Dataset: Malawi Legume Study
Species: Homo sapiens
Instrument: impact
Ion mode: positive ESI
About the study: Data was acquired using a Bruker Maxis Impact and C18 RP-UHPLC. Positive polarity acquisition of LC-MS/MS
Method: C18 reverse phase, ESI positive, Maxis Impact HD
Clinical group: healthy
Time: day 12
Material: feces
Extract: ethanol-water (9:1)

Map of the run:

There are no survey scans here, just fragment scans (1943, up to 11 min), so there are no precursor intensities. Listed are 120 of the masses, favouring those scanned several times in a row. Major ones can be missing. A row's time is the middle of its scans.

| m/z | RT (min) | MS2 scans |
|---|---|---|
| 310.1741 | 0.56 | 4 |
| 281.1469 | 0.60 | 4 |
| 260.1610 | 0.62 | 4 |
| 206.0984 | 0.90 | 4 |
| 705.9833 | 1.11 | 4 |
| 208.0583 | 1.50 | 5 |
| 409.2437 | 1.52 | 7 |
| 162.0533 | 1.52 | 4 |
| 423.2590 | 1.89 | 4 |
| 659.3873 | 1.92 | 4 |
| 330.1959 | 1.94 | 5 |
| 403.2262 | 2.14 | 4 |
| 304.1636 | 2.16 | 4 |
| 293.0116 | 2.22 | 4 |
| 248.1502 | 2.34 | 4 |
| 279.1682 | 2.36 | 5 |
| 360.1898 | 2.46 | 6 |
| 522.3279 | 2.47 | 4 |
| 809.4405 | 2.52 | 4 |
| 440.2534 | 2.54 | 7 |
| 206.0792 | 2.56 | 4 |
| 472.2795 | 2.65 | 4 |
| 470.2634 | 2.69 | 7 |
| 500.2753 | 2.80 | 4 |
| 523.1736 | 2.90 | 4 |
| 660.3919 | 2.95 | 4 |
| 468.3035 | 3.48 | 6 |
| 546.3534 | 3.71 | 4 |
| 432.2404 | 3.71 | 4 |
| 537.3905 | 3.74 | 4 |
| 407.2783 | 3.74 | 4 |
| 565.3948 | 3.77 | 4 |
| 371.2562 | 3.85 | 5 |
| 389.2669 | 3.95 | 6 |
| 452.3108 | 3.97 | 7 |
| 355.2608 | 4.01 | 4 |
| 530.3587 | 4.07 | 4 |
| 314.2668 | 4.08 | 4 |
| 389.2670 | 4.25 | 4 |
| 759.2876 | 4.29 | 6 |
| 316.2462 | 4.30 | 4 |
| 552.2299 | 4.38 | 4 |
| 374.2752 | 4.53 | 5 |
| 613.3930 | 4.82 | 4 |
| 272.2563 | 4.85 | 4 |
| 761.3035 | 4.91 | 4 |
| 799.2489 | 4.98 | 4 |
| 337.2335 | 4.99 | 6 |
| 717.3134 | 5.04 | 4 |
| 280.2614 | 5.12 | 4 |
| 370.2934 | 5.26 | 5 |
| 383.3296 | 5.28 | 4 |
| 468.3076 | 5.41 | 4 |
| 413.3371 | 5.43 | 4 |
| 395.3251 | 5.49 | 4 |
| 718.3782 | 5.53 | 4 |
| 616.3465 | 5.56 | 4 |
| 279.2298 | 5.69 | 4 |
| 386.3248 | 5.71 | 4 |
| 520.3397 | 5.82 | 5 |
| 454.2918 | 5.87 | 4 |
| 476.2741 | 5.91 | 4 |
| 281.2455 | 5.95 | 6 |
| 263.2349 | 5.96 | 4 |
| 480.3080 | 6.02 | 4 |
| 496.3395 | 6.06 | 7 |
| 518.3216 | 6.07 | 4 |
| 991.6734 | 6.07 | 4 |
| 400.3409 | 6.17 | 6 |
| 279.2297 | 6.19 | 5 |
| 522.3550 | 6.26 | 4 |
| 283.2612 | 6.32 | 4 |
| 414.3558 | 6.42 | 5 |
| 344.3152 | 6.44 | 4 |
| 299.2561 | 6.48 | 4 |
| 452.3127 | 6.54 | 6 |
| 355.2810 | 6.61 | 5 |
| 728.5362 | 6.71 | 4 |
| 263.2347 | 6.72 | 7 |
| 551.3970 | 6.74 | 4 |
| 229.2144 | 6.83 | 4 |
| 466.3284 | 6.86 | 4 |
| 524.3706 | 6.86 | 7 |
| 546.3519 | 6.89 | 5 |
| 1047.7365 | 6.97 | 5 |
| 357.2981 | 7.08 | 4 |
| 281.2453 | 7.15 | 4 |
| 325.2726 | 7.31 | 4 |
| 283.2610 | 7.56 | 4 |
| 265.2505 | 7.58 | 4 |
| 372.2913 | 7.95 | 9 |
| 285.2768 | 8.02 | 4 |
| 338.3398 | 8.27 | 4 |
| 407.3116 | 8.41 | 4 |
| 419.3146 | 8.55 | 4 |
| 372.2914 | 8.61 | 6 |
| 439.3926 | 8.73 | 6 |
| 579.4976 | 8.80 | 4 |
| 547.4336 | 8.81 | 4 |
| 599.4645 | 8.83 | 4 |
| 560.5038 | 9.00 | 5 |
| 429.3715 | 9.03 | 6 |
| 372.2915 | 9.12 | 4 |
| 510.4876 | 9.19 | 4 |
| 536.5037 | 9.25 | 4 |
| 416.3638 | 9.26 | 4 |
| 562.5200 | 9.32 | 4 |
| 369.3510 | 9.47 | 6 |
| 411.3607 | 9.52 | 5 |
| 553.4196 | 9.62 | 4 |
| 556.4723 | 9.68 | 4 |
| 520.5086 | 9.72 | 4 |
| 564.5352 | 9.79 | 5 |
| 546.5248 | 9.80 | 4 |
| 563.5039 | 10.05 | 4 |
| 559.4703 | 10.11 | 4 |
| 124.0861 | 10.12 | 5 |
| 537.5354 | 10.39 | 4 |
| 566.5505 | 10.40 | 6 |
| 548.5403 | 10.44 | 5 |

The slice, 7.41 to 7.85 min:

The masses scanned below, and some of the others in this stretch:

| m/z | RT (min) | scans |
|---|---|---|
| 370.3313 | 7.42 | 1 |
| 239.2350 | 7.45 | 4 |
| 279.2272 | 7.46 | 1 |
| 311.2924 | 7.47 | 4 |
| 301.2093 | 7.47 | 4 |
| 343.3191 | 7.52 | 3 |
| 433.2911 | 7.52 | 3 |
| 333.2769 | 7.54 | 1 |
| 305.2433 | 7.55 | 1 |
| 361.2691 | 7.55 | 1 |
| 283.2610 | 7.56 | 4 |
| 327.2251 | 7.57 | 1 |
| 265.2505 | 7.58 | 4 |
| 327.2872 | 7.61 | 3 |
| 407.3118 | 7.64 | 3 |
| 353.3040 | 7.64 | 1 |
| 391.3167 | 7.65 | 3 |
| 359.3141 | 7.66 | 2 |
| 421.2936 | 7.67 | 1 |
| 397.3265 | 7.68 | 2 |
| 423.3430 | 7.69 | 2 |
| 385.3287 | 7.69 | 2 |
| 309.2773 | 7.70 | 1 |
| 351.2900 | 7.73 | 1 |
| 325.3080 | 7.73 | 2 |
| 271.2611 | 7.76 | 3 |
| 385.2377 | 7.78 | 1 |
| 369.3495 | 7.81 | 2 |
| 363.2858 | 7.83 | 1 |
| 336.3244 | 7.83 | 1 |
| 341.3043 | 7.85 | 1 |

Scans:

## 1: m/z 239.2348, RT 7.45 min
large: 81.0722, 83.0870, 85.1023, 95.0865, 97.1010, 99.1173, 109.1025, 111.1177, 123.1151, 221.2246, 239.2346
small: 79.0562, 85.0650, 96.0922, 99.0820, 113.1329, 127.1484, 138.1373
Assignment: Composition C16H31O+; not identified further. Confidence 1.00. Likely class: Fatty Acyls.

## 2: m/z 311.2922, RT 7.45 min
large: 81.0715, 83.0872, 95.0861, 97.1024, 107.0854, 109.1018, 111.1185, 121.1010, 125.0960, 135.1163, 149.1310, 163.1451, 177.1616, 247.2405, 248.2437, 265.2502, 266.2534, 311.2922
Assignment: Ion C20H39O2+, likely [M+H]+ of C20H38O2; structure open. Confidence 0.97.

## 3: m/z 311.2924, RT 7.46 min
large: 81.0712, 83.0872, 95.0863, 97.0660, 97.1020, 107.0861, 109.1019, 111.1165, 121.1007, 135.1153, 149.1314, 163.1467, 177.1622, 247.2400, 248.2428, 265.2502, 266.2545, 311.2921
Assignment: [M+H]+ of FA 18:1 ethyl ester, C20H38O2; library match, given at the level the spectrum supports. Double-bond position and branching are not determined. (fatty acid ester)

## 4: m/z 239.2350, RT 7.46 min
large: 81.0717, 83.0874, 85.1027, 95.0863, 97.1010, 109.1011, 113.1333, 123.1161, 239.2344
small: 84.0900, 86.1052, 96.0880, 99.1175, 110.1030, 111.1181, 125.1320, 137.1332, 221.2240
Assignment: Assigned product ions: 109.1011 C8H13+, 97.1010 C7H13+, 95.0863 C7H11+, 85.1027 C6H13+. Composition C16H31O+; not identified further. Confidence 1.00. Likely class: Fatty Acyls.

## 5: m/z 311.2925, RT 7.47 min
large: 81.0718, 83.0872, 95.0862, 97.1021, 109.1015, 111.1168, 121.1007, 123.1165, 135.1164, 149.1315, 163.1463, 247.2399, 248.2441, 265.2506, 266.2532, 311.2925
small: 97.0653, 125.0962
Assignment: Ion C20H39O2+, likely [M+H]+ of C20H38O2; structure open. Confidence 0.98. Likely class: Fatty Acyls.

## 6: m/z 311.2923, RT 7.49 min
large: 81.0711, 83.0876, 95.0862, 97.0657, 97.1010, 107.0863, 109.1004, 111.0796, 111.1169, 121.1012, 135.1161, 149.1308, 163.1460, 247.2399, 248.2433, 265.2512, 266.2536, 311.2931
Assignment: FA 18:1 ethyl ester, C20H38O2, [M+H]+ (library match). Double-bond position and branching are not determined. Class: fatty acid ester.

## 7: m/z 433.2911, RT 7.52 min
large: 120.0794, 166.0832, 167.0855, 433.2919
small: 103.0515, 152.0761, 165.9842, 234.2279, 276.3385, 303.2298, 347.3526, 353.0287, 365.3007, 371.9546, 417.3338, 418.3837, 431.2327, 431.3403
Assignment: Not annotated.

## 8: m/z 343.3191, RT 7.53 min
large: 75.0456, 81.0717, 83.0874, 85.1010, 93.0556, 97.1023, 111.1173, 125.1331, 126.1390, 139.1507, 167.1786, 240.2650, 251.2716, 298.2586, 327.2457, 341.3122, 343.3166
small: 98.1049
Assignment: A weak lead: MG O-18:1, C21H42O3, [M+H]+. A better scan would help confirm this. Confidence 0.54.

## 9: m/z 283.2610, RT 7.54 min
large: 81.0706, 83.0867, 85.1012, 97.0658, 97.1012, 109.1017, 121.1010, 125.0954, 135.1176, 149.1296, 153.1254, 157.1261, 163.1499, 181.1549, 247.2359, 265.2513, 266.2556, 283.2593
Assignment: Peaks explained: 265.2513 C18H33O+, 153.1254 C10H17O+, 121.1010 C9H13+. Composition C18H35O2+; not identified further. Confidence 1.00. Likely class: Fatty Acyls.

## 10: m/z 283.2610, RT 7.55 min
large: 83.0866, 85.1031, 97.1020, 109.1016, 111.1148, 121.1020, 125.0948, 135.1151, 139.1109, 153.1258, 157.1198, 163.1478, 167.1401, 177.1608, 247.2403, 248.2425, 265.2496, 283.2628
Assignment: Fragment formulas: 265.2496 C18H33O+, 247.2403 C18H31+, 139.1109 C9H15O+. Composition C18H35O2+; not identified further. Confidence 1.00.

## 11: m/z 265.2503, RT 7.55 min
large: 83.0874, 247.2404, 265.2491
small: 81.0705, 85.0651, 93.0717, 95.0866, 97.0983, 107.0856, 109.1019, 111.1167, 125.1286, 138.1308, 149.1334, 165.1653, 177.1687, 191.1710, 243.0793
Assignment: Composition C18H33O+; not identified further.

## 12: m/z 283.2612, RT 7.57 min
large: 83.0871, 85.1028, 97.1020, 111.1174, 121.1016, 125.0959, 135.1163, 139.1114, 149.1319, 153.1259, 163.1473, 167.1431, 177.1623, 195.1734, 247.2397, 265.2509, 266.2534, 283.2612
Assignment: Assigned ions: 265.2509 C18H33O+, 247.2397 C18H31+, 153.1259 C10H17O+, 149.1319 C11H17+, 85.1028 C6H13+, 83.0871 C6H11+. Composition C18H35O2+; not identified further. Confidence 1.00.

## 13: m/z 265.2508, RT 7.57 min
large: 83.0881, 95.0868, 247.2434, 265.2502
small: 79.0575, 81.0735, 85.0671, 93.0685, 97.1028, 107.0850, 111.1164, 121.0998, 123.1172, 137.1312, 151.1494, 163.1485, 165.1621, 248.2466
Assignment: Peaks explained: 247.2434 C18H31+, 95.0868 C7H11+. Composition C18H33O+; not identified further. Confidence 1.00.

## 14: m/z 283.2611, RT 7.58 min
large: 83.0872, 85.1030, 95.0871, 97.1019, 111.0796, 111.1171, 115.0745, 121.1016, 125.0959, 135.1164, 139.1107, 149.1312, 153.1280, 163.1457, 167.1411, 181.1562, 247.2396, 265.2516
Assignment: Composition C18H35O2+; not identified further. Confidence 1.00.

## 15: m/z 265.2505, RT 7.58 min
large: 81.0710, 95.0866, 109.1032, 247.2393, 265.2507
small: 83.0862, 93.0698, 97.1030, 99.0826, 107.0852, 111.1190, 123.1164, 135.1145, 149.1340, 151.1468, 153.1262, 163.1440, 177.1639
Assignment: Composition C18H33O+; not identified further. Confidence 1.00. Likely class: Fatty Acyls.

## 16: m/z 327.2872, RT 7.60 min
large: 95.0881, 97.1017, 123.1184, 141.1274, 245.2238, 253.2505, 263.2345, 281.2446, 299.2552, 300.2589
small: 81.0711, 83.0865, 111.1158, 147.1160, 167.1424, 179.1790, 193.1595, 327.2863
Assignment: Peaks explained: 299.2552 C18H35O3+, 263.2345 C18H31O+, 141.1274 C9H17O+. Ion C20H39O3+, likely [M+H]+ of C20H38O3; structure open. Confidence 0.97.
Possible structures for C20H38O3 [M+H]+ (probability): ethyl 10-oxooctadecanoate, CCCCCCCCC(=O)CCCCCCCCC(=O)OCC (0.25); none of these (0.75)

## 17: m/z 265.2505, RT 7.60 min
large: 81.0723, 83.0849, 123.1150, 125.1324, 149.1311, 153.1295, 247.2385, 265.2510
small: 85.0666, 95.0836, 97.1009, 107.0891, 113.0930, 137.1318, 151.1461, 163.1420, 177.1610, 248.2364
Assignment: Composition C18H33O+; not identified further. Confidence 0.99.

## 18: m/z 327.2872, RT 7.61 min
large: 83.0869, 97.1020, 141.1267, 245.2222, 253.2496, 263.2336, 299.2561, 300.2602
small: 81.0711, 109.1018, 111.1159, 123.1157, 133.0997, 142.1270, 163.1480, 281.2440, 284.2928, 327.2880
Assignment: Ion C20H39O3+, likely [M+H]+ of C20H38O3; structure open. Confidence 0.97.
Possible structures for C20H38O3 [M+H]+ (probability): ethyl 10-oxooctadecanoate, CCCCCCCCC(=O)CCCCCCCCC(=O)OCC (0.25); none of these (0.75)

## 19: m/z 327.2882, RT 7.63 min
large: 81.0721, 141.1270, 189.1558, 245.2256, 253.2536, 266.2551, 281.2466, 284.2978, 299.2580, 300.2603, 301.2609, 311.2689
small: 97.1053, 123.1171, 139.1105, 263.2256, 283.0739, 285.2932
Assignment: Tentative composition C20H39O3+. Confidence 0.53.

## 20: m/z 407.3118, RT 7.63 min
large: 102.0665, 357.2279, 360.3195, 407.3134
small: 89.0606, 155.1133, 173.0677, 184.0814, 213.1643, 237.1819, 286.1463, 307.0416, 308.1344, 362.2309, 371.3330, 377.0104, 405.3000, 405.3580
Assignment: Tentative composition C23H44NaO4+. Another ion of the same compound would help confirm this.

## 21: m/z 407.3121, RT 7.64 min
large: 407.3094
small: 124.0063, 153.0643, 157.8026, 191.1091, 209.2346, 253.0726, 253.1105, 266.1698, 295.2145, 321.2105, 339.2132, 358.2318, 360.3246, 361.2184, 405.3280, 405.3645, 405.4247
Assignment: Tentative composition C23H44NaO4+. Another ion of the same compound would help confirm this.

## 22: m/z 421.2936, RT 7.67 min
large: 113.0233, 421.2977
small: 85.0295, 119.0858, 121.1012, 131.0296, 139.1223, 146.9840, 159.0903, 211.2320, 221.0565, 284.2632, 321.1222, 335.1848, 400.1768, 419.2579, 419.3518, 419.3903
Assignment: Fragments with one fitting formula: 85.0295 C4H5O2+.

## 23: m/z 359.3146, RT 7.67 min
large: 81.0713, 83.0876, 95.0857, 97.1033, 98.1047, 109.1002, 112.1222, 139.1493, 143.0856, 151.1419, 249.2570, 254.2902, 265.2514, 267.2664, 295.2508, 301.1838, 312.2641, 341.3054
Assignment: Assigned ions: 341.3054 C21H41O3+, 267.2664 C18H35O+, 95.0857 C7H11+, 81.0713 C6H9+. Composition C21H43O4+; not identified further.

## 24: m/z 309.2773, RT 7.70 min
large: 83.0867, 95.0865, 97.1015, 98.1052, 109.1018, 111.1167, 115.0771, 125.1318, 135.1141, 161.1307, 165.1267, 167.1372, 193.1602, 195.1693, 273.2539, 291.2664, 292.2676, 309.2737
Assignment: Composition C20H37O2+; not identified further. Possibly formed in the source. Confidence 1.00.

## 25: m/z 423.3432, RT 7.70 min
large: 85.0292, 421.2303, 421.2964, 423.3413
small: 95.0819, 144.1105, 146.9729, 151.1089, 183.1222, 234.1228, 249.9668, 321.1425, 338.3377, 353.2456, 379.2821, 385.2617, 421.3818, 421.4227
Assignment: Tentative composition C24H48NaO4+. Another ion of the same compound would help confirm this.

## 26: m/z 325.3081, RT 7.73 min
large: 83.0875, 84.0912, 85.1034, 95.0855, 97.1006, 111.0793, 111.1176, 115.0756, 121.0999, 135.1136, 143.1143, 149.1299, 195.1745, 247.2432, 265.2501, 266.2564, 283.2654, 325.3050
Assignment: Ion C21H41O2+, likely [M+H]+ of C21H40O2; structure open. Confidence 0.83.

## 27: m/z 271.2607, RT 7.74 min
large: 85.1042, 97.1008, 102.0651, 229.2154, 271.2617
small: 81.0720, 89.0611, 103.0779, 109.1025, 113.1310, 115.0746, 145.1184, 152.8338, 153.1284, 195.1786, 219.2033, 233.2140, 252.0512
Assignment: Assigned ions: 229.2154 C14H29O2+, 97.1008 C7H13+. Ion C17H35O2+, likely [M+H]+ of C17H34O2; structure open.

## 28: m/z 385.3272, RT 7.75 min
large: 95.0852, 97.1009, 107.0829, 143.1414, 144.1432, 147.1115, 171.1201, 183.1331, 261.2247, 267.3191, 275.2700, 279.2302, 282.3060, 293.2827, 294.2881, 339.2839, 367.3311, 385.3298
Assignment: Tentative composition C23H45O4+. A better scan would help confirm this.

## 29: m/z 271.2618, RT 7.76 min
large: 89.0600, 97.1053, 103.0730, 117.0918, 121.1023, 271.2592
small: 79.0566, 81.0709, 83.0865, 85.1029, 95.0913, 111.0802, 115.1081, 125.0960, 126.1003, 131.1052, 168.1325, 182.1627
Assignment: Fragments with one fitting formula: 89.0600 C4H9O2+, 83.0865 C6H11+. Commonly read as 89.0600 (polyethylene glycol unit), though other structures fit.

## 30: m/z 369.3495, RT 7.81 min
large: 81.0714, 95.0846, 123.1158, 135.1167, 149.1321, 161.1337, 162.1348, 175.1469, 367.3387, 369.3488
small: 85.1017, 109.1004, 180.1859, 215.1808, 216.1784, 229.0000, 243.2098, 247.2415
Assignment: Tentative composition C27H45+. Confidence 0.86.
Possible structures (probability): Cholesterol, CC(C)CCCC(C)C1CCC2C3CC=C4CC(O)CCC4(C)C3CCC12C as [M+H-H2O]+ (0.07); CC(C)CCCC(C)C1CCC2C3C=CC4=CCCCC4(C)C3CCC12C as [M+H]+ (0.05); none of these (0.88)

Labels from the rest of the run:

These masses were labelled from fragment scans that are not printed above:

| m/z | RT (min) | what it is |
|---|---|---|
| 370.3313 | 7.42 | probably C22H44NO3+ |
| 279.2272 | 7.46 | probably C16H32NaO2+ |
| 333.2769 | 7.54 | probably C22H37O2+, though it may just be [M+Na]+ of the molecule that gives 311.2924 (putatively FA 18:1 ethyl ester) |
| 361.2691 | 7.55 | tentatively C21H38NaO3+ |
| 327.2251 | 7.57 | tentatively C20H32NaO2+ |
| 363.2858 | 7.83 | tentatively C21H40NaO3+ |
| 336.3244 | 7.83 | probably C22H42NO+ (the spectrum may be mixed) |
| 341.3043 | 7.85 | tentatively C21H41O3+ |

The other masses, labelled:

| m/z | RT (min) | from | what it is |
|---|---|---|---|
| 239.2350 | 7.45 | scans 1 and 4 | C16H31O+ |
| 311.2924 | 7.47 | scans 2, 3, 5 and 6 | putatively FA 18:1 ethyl ester, C20H38O2 [M+H]+ |
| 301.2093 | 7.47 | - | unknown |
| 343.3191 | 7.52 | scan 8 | tentatively MG O-18:1, C21H42O3 [M+H]+ |
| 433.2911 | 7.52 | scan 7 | unknown |
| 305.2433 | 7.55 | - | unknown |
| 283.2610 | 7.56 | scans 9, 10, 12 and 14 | C18H35O2+ |
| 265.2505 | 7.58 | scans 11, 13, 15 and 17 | probably C18H33O+ |
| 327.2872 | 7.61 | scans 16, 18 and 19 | probably C20H38O3 [M+H]+ |
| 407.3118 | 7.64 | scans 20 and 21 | tentatively C23H44NaO4+ |
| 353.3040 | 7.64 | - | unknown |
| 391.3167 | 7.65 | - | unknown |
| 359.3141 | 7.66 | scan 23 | probably C21H43O4+ |
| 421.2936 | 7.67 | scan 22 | unknown |
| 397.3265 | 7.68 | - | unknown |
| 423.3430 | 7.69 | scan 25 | tentatively C24H48NaO4+ |
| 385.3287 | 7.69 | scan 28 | tentatively C23H45O4+ |
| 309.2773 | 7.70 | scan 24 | C20H37O2+ |
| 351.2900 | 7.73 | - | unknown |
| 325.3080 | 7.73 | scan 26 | probably C21H40O2 [M+H]+ |
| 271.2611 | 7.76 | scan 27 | probably C17H34O2 [M+H]+ |
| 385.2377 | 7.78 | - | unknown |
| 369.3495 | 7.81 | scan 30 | tentatively C27H45+ |